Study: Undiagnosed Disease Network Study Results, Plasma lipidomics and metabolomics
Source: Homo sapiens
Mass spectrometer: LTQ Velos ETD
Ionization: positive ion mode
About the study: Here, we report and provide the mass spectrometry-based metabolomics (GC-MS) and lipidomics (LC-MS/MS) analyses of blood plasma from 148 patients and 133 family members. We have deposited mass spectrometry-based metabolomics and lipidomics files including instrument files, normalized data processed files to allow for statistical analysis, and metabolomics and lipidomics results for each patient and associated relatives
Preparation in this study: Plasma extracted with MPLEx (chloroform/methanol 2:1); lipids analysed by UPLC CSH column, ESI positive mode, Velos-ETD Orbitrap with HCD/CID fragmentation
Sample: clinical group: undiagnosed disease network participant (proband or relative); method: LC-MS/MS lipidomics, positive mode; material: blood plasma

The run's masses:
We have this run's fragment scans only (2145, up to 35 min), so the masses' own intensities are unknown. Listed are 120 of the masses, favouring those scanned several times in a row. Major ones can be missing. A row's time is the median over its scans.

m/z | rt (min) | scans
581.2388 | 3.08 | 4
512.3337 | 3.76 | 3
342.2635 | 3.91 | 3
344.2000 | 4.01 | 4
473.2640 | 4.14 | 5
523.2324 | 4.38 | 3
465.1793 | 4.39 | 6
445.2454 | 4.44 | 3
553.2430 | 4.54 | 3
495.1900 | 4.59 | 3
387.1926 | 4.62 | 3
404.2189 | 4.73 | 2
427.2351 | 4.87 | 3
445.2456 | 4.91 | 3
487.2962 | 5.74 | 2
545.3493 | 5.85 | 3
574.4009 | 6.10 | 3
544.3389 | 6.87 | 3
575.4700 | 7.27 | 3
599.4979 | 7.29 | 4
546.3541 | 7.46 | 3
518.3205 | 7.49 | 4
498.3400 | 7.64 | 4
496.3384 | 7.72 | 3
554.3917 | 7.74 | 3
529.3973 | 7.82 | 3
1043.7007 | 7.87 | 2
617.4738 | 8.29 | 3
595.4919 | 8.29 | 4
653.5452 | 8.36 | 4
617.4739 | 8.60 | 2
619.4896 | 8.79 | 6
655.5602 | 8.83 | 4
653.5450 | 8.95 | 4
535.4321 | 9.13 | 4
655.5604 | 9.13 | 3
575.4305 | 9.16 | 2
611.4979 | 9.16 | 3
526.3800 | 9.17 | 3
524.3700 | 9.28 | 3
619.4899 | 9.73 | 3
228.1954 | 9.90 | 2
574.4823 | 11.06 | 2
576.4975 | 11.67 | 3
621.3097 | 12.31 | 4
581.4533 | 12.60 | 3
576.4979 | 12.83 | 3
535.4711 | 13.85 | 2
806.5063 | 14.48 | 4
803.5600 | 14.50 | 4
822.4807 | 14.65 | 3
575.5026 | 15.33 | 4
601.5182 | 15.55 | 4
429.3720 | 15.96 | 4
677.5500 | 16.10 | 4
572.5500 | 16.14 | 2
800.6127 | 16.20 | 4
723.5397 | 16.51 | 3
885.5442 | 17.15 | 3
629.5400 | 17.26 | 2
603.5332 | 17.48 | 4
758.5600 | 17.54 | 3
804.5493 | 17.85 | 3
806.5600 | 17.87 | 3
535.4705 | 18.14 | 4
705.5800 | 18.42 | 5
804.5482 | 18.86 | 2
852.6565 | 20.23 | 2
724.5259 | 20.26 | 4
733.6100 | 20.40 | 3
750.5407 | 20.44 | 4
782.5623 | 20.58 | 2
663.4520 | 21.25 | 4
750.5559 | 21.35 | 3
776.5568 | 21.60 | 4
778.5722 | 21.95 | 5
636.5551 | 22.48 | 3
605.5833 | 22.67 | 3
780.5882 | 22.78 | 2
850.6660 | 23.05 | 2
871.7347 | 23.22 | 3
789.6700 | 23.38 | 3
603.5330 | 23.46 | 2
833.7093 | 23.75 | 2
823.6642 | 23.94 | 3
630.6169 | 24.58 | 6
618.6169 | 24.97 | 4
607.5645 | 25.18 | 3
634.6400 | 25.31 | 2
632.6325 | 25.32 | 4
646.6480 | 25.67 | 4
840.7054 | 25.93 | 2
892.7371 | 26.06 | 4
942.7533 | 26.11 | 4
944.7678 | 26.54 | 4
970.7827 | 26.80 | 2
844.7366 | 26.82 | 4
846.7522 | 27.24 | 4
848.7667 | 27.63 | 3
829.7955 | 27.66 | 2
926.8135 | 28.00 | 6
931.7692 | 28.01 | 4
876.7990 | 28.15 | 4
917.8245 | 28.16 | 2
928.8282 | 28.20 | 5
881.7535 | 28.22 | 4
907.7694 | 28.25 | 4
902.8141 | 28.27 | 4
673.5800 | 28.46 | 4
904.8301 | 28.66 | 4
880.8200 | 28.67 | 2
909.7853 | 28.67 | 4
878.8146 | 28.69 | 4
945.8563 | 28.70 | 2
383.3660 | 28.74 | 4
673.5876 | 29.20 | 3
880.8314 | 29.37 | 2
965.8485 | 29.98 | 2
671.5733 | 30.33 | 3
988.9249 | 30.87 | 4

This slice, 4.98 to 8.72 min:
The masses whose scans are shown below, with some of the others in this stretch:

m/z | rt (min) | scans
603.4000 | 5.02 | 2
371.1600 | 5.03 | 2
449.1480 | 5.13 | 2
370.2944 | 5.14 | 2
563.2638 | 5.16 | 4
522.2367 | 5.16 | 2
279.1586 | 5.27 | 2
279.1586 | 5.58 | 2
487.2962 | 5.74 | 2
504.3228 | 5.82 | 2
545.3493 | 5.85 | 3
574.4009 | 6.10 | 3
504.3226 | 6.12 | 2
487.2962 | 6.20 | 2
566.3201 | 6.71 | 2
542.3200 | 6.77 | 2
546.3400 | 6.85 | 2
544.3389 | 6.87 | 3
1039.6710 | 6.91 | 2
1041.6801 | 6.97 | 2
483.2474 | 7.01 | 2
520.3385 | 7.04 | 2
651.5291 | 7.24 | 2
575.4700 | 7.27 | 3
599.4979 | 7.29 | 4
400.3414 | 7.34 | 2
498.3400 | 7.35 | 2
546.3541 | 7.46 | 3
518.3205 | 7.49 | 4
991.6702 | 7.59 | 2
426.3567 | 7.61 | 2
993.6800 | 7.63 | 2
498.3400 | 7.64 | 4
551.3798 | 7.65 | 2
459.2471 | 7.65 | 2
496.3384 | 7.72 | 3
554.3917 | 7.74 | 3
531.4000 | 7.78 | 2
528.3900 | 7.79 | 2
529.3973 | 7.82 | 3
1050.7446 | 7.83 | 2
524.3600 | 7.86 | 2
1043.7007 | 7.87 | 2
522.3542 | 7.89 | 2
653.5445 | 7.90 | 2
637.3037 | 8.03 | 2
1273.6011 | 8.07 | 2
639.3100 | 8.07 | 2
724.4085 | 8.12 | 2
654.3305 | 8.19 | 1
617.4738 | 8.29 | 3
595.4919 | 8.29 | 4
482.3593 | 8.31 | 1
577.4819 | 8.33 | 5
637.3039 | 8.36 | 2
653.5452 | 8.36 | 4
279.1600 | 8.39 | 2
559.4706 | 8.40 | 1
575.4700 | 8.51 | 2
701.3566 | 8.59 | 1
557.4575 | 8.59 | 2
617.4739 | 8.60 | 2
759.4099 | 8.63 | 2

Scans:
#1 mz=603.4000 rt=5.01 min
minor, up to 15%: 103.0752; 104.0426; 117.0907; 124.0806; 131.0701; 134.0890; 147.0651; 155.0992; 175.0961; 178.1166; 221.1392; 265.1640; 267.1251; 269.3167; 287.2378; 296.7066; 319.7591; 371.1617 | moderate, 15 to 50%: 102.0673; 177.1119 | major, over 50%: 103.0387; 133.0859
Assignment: Small ions: 147.0651 C6H11O4+, 133.0859 C6H13O3+, 131.0701 C6H11O3+, 117.0907 C6H13O2+, 103.0752 C5H11O2+, 103.0387 C4H7O3+. Often a marker: 133.0859 (polyethylene glycol unit); isomers are possible. No formula scored well. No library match.

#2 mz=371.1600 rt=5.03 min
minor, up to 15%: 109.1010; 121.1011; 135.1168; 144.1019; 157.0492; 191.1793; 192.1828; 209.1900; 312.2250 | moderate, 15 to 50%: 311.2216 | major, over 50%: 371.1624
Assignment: Small ions: 144.1019 C7H14NO2+, 135.1168 C10H15+, 121.1011 C9H13+, 109.1010 C8H13+. No formula scored well. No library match.

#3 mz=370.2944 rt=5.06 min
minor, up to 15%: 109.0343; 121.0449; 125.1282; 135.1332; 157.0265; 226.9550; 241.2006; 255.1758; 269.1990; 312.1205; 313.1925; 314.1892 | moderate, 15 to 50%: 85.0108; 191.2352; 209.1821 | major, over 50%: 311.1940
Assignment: Tentative composition C21H40NO4+. A better scan would help confirm this. Much of the strong signal is not assigned to this ion.

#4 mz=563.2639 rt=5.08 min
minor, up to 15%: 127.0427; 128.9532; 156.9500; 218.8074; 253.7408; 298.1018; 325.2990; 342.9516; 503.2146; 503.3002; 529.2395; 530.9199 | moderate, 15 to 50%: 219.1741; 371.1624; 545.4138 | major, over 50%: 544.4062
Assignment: Tentative composition C34H35N4O4+. A better scan would help confirm this.

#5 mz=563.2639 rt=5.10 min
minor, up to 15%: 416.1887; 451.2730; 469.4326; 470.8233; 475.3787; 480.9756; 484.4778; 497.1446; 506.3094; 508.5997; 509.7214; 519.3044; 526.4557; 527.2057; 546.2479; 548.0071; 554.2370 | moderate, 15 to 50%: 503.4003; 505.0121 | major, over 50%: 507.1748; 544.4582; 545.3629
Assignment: Tentative composition C34H35N4O4+. A better scan would help confirm this. Much of the strong signal is not assigned to this ion.

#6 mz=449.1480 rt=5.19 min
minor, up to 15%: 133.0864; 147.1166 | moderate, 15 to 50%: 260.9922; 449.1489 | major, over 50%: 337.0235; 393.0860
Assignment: Losses from the precursor: C4H8 to 393.0860. Formula candidates: C20H25N4O6S+ 0.58. If right, neutral C20H24N4O6S, [M+H]+. If C20H25N4O6S+: peaks explained: 393.0860 C16H17N4O6S+, 337.0235 C12H9N4O6S+, 260.9922 C6H5N4O6S+. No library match.

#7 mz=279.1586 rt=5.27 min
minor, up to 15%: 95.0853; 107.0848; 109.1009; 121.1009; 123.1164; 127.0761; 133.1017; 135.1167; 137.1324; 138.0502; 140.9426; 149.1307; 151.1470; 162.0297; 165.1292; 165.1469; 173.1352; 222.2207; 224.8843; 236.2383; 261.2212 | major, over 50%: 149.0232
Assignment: Ion C16H23O4+, likely [M+H]+ of C16H22O4; structure open. Estimated probability 0.94. Class: Benzene and substituted derivatives.
Fragment ions:
  149.0232 C8H5O3+
  137.1324 C10H17+
  135.1167 C10H15+
  123.1164 C9H15+
  121.1009 C9H13+
  109.1009 C8H13+
  95.0853 C7H11+

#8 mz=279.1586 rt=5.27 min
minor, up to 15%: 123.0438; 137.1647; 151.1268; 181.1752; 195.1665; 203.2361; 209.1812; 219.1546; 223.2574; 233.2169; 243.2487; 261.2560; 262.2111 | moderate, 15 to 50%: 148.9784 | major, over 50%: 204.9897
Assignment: Ion formula C16H23O4+; adduct and structure open. A better scan would help confirm this. Much of the strong signal is not assigned to this ion.

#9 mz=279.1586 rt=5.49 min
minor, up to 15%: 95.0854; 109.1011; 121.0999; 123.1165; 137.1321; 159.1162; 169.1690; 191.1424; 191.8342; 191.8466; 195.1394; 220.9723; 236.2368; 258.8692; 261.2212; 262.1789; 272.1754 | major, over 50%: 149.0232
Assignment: Tentatively Dibutyl phthalate, CCCCOC(=O)c1ccccc1C(=O)OCCCC or a related isomer (C16H22O4, [M+H]+). Estimated probability 0.50. Class: Benzene and substituted derivatives.
Fragment ions:
  149.0232 C8H5O3+
  137.1321 C10H17+
  123.1165 C9H15+
  109.1011 C8H13+
  95.0854 C7H11+

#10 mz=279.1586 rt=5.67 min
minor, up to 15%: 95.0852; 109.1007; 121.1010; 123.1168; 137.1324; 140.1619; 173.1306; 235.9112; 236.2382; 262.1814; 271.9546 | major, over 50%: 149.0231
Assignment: Tentatively Dibutyl phthalate, CCCCOC(=O)c1ccccc1C(=O)OCCCC or a related isomer (C16H22O4, [M+H]+). Estimated probability 0.51. Class: Benzene and substituted derivatives.
Fragment ions:
  149.0231 C8H5O3+
  137.1324 C10H17+
  109.1007 C8H13+
  95.0852 C7H11+

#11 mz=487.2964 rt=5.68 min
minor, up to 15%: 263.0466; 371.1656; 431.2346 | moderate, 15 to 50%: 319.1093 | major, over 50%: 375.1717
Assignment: Tentatively CC(C)(C)c1cc2c(c(C(C)(C)C)c1)OP(=O)(O)Oc1c(cc(C(C)(C)C)cc1C(C)(C)C)C2 (C29H43O4P, [M+H]+). Estimated probability 0.54. Class: Organic phosphoric acids and derivatives.
Ranked candidates for C29H43O4P [M+H]+:
  CC(C)(C)c1cc2c(c(C(C)(C)C)c1)OP(=O)(O)Oc1c(cc(C(C)(C)C)cc1C(C)(C)C)C2 (54%)
  CC(C)(C)c1ccc2c(C(C)(C)C)c1Cc1c(C(C)(C)C)ccc(c1C(C)(C)C)OP(=O)(O)O2 (4%)
  COP1(=O)Oc2c(cc(C(C)(C)C)cc2C(C)(C)C)-c2cc(C(C)(C)C)cc(C(C)(C)C)c2O1 (4%)
  CC(C)(C)c1cc2c(c(C(C)(C)C)c1)Cc1c(cc(C(C)(C)C)cc1C(C)(C)C)OP(=O)(O)O2 (4%)
  not listed (34%)
Fragment ions:
  431.2346 C25H36O4P+
  375.1717 C21H28O4P+
  319.1093 C17H20O4P+

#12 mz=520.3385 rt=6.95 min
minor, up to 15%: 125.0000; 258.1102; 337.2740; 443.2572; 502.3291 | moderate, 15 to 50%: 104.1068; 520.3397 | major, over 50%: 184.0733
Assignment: Lipid: LPC 18:2 (C26H50NO7P, [M+H]+). Double-bond position and branching are not determined.
Fragment ions:
  520.3397 C26H51NO7P+ precursor
  502.3291 C26H49NO6P+
  184.0733 C5H15NO4P+
  104.1068 C5H14NO+

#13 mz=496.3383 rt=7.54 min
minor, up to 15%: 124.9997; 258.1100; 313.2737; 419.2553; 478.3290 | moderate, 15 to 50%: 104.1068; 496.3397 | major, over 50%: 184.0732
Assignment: Lipid: LPC 16:0 (C24H50NO7P, [M+H]+).
Fragment ions:
  496.3397 C24H51NO7P+ precursor
  478.3290 C24H49NO6P+
  184.0732 C5H15NO4P+
  104.1068 C5H14NO+

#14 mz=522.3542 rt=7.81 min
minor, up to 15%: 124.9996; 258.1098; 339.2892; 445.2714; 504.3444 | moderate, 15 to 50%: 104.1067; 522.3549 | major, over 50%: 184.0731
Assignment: Fragments are those of a lysophosphatidylcholine. Mass fits LPC 18:1, C26H52NO7P, as [M+H]+.
Fragment ions:
  522.3549 C26H53NO7P+ precursor
  504.3444 C26H51NO6P+
  184.0731 C5H15NO4P+
  104.1067 C5H14NO+

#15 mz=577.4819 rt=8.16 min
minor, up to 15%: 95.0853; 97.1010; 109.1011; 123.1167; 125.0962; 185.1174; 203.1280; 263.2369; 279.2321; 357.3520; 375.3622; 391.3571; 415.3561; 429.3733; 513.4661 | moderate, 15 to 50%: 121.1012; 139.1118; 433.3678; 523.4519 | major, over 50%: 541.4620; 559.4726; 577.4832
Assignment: Ion formula C36H65O5+; adduct and structure open. Estimated probability 0.99.
Fragment ions:
  577.4832 C36H65O5+ precursor
  559.4726 C36H63O4+
  541.4620 C36H61O3+
  523.4519 C36H59O2+
  513.4661 C35H61O2+
  433.3678 C28H49O3+
  429.3733 C29H49O2+
  415.3561 C28H47O2+
  391.3571 C26H47O2+
  375.3622 C26H47O+
  357.3520 C26H45+
  279.2321 C18H31O2+
  263.2369 C18H31O+
  203.1280 C10H19O4+
  185.1174 C10H17O3+
  139.1118 C9H15O+
  125.0962 C8H13O+
  123.1167 C9H15+
  121.1012 C9H13+
  109.1011 C8H13+
  97.1010 C7H13+
  95.0853 C7H11+

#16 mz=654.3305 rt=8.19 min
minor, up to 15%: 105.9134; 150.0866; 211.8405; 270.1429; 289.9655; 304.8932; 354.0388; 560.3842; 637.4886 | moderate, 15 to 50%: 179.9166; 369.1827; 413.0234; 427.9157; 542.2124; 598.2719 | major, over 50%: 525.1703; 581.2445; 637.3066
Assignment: Tentative composition C33H54NO8P2+. A better scan would help confirm this.

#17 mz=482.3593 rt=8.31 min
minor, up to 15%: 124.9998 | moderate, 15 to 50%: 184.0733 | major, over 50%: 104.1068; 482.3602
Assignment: Likely the lipid LPC O-16:0 (C24H52NO6P, [M+H]+). Estimated probability 0.84.
Fragment ions:
  482.3602 C24H53NO6P+ precursor
  184.0733 C5H15NO4P+
  104.1068 C5H14NO+

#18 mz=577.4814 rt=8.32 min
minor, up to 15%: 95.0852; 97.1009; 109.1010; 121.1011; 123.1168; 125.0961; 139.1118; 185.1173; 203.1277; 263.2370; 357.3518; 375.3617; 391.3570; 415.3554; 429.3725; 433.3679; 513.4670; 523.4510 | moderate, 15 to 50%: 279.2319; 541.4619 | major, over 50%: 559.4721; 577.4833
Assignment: Ion formula C36H65O5+; adduct and structure open. Estimated probability 0.99.
Fragment ions:
  577.4833 C36H65O5+ precursor
  559.4721 C36H63O4+
  541.4619 C36H61O3+
  523.4510 C36H59O2+
  513.4670 C35H61O2+
  433.3679 C28H49O3+
  429.3725 C29H49O2+
  415.3554 C28H47O2+
  391.3570 C26H47O2+
  375.3617 C26H47O+
  357.3518 C26H45+
  279.2319 C18H31O2+
  263.2370 C18H31O+
  203.1277 C10H19O4+
  185.1173 C10H17O3+
  139.1118 C9H15O+
  125.0961 C8H13O+
  123.1168 C9H15+
  121.1011 C9H13+
  109.1010 C8H13+
  97.1009 C7H13+
  95.0852 C7H11+

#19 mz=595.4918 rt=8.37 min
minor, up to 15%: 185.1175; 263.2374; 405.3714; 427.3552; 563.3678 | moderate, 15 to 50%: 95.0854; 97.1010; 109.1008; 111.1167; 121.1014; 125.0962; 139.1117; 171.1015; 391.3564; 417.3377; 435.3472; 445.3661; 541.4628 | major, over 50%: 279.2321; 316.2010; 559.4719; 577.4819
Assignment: Ion formula C36H67O6+; adduct and structure open. Another ion of the same compound would help confirm this. Estimated probability 0.91.
Fragment ions:
  577.4819 C36H65O5+
  559.4719 C36H63O4+
  541.4628 C36H61O3+
  435.3472 C27H47O4+
  405.3714 C27H49O2+
  391.3564 C26H47O2+
  279.2321 C18H31O2+
  263.2374 C18H31O+
  185.1175 C10H17O3+
  171.1015 C9H15O3+
  139.1117 C9H15O+
  125.0962 C8H13O+
  121.1014 C9H13+
  111.1167 C8H15+
  109.1008 C8H13+
  97.1010 C7H13+
  95.0854 C7H11+

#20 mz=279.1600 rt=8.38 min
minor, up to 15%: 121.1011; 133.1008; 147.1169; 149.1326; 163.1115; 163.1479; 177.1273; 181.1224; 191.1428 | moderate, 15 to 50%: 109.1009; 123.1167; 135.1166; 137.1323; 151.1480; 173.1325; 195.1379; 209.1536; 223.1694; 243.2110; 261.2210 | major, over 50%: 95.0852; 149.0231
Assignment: Ion C16H23O4+, likely [M+H]+ of C16H22O4; structure open. Estimated probability 0.96. Class: Benzene and substituted derivatives.
Fragment ions:
  223.1694 C14H23O2+
  209.1536 C13H21O2+
  195.1379 C12H19O2+
  191.1428 C13H19O+
  181.1224 C11H17O2+
  177.1273 C12H17O+
  173.1325 C13H17+
  163.1479 C12H19+
  163.1115 C11H15O+
  151.1480 C11H19+
  149.1326 C11H17+
  149.0231 C8H5O3+
  147.1169 C11H15+
  137.1323 C10H17+
  135.1166 C10H15+
  133.1008 C10H13+
  123.1167 C9H15+
  121.1011 C9H13+
  109.1009 C8H13+
  95.0852 C7H11+

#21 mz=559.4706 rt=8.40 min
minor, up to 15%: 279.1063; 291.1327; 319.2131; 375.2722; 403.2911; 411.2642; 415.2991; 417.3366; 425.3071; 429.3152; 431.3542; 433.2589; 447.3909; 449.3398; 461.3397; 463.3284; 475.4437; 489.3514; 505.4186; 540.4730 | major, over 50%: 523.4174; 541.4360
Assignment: Ion formula C36H63O4+; adduct and structure open. A better scan would help confirm this. Much of the strong signal is not assigned to this ion.

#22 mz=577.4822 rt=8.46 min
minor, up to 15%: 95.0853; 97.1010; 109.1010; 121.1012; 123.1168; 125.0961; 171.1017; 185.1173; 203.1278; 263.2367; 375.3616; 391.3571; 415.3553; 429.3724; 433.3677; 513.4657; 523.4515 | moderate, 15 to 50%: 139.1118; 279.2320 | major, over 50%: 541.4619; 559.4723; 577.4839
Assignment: Ion formula C36H65O5+; adduct and structure open. Estimated probability 0.99.
Fragment ions:
  577.4839 C36H65O5+ precursor
  559.4723 C36H63O4+
  541.4619 C36H61O3+
  523.4515 C36H59O2+
  513.4657 C35H61O2+
  433.3677 C28H49O3+
  429.3724 C29H49O2+
  415.3553 C28H47O2+
  391.3571 C26H47O2+
  375.3616 C26H47O+
  279.2320 C18H31O2+
  263.2367 C18H31O+
  203.1278 C10H19O4+
  185.1173 C10H17O3+
  171.1017 C9H15O3+
  139.1118 C9H15O+
  125.0961 C8H13O+
  123.1168 C9H15+
  121.1012 C9H13+
  109.1010 C8H13+
  97.1010 C7H13+
  95.0853 C7H11+

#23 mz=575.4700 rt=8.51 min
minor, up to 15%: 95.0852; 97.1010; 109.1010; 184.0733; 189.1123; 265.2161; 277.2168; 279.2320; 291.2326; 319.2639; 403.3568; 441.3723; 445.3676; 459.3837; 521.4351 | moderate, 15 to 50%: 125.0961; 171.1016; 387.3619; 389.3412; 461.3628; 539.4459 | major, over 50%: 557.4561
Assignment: Small ions: 171.1016 C9H15O3+, 125.0961 C8H13O+, 109.1010 C8H13+, 97.1010 C7H13+, 95.0852 C7H11+. No formula scored well. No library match.

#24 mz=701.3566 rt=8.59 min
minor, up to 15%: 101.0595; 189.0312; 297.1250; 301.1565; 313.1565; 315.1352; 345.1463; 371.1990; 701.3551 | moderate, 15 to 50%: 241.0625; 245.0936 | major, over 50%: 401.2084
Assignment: Tentative composition C35H59O10P2+. Estimated probability 0.75.
Fragment ions:
  701.3551 C35H59O10P2+ precursor
  401.2084 C20H34O6P+
  245.0936 C11H18O4P+
  241.0625 C11H14O4P+
  189.0312 C7H10O4P+

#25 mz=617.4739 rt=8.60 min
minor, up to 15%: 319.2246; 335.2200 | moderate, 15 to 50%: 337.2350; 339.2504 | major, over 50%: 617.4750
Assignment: Tentative composition C36H66NaO6+. Estimated probability 0.68.
Fragment ions:
  617.4750 C36H66NaO6+ precursor
  339.2504 C18H36NaO4+
  337.2350 C18H34NaO4+

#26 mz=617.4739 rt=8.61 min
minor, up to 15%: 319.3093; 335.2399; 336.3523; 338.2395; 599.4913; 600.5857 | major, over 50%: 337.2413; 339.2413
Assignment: Tentative composition C36H66NaO6+. A better scan would help confirm this.

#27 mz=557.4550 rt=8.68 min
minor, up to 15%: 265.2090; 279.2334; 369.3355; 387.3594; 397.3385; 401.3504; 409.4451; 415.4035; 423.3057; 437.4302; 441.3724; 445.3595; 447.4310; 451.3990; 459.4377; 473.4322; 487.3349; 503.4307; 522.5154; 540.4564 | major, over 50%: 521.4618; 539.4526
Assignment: Tentative composition C36H61O4+.

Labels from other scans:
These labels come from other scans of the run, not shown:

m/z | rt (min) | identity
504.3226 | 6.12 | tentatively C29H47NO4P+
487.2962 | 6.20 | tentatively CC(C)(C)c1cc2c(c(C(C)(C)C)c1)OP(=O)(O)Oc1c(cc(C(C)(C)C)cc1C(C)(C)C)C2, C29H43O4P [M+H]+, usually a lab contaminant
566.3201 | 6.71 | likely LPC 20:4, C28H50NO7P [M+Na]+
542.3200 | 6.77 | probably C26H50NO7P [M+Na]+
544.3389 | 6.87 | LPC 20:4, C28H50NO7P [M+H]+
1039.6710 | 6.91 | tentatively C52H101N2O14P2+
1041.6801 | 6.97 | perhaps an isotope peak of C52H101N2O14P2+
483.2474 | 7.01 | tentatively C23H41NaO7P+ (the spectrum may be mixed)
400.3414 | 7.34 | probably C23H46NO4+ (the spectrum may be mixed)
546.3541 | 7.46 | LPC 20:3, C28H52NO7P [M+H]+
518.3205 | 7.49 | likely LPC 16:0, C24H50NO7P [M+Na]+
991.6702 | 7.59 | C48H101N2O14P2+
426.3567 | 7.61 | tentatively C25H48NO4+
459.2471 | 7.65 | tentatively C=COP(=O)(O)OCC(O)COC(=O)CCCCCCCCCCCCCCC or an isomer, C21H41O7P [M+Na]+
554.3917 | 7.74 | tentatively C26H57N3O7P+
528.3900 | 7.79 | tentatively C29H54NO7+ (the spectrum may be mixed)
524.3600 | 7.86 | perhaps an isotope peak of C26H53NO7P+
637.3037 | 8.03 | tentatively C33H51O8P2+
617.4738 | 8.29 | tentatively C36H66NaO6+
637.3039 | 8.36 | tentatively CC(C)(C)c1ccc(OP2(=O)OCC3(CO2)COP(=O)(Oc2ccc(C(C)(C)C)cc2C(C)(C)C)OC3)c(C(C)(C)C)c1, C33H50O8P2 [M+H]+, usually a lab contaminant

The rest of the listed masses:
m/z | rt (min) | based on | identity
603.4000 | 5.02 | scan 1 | unknown
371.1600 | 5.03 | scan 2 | unknown
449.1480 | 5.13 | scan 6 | unknown
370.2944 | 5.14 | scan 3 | tentatively C21H40NO4+ (the spectrum may be mixed)
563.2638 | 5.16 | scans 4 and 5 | tentatively C34H35N4O4+
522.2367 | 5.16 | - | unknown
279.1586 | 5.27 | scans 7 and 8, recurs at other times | probably C16H22O4 [M+H]+ (perhaps background, or a peak's tail)
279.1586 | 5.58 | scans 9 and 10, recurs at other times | tentatively Dibutyl phthalate or an isomer, C16H22O4 [M+H]+, usually a lab contaminant (perhaps background, or a peak's tail)
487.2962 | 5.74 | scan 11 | tentatively CC(C)(C)c1cc2c(c(C(C)(C)C)c1)OP(=O)(O)Oc1c(cc(C(C)(C)C)cc1C(C)(C)C)C2, C29H43O4P [M+H]+, usually a lab contaminant
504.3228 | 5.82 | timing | probably [M+NH4]+ of the molecule that gives 487.2962 (C29H43O4P), usually a lab contaminant
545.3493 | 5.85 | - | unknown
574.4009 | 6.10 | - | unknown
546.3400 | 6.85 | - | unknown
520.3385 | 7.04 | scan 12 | LPC 18:2, C26H50NO7P [M+H]+
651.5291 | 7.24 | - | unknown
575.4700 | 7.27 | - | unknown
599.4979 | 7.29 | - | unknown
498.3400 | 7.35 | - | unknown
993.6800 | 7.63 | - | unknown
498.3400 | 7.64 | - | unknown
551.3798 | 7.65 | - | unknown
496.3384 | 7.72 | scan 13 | LPC 16:0, C24H50NO7P [M+H]+
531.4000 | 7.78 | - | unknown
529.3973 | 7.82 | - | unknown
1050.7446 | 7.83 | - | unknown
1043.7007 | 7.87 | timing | probably [2M+H]+ of the molecule that gives 522.3542 (LPC 18:1)
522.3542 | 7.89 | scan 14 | LPC 18:1, C26H52NO7P [M+H]+
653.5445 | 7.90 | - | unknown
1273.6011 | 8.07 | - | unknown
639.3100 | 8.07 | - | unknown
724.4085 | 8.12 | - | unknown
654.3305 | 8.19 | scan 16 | tentatively C33H54NO8P2+
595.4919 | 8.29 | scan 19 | probably C36H67O6+
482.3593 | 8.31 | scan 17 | likely LPC O-16:0, C24H52NO6P [M+H]+
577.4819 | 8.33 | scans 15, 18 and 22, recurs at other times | C36H65O5+ (perhaps background, or a peak's tail)
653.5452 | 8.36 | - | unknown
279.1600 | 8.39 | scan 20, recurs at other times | probably C16H22O4 [M+H]+ (perhaps background, or a peak's tail)
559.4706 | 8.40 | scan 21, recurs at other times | probably C36H63O4+ (the spectrum may be mixed) (perhaps background, or a peak's tail)
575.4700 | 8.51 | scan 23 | unknown
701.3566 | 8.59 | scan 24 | tentatively C35H59O10P2+
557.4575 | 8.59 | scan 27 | tentatively C36H61O4+
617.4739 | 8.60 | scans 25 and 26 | tentatively C36H66NaO6+
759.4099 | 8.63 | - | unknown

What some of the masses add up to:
- At 5.74 min, 2 masses probably come from one molecule, tentatively CC(C)(C)c1cc2c(c(C(C)(C)C)c1)OP(=O)(O)Oc1c(cc(C(C)(C)C)cc1C(C)(C)C)C2 (C29H43O4P), usually a lab contaminant: 487.2962 [M+H]+ and 504.3228 [M+NH4]+.
- At 7.89 min, 2 masses probably come from one molecule, LPC 18:1 (C26H52NO7P): 522.3542 [M+H]+ and 1043.7007 [2M+H]+.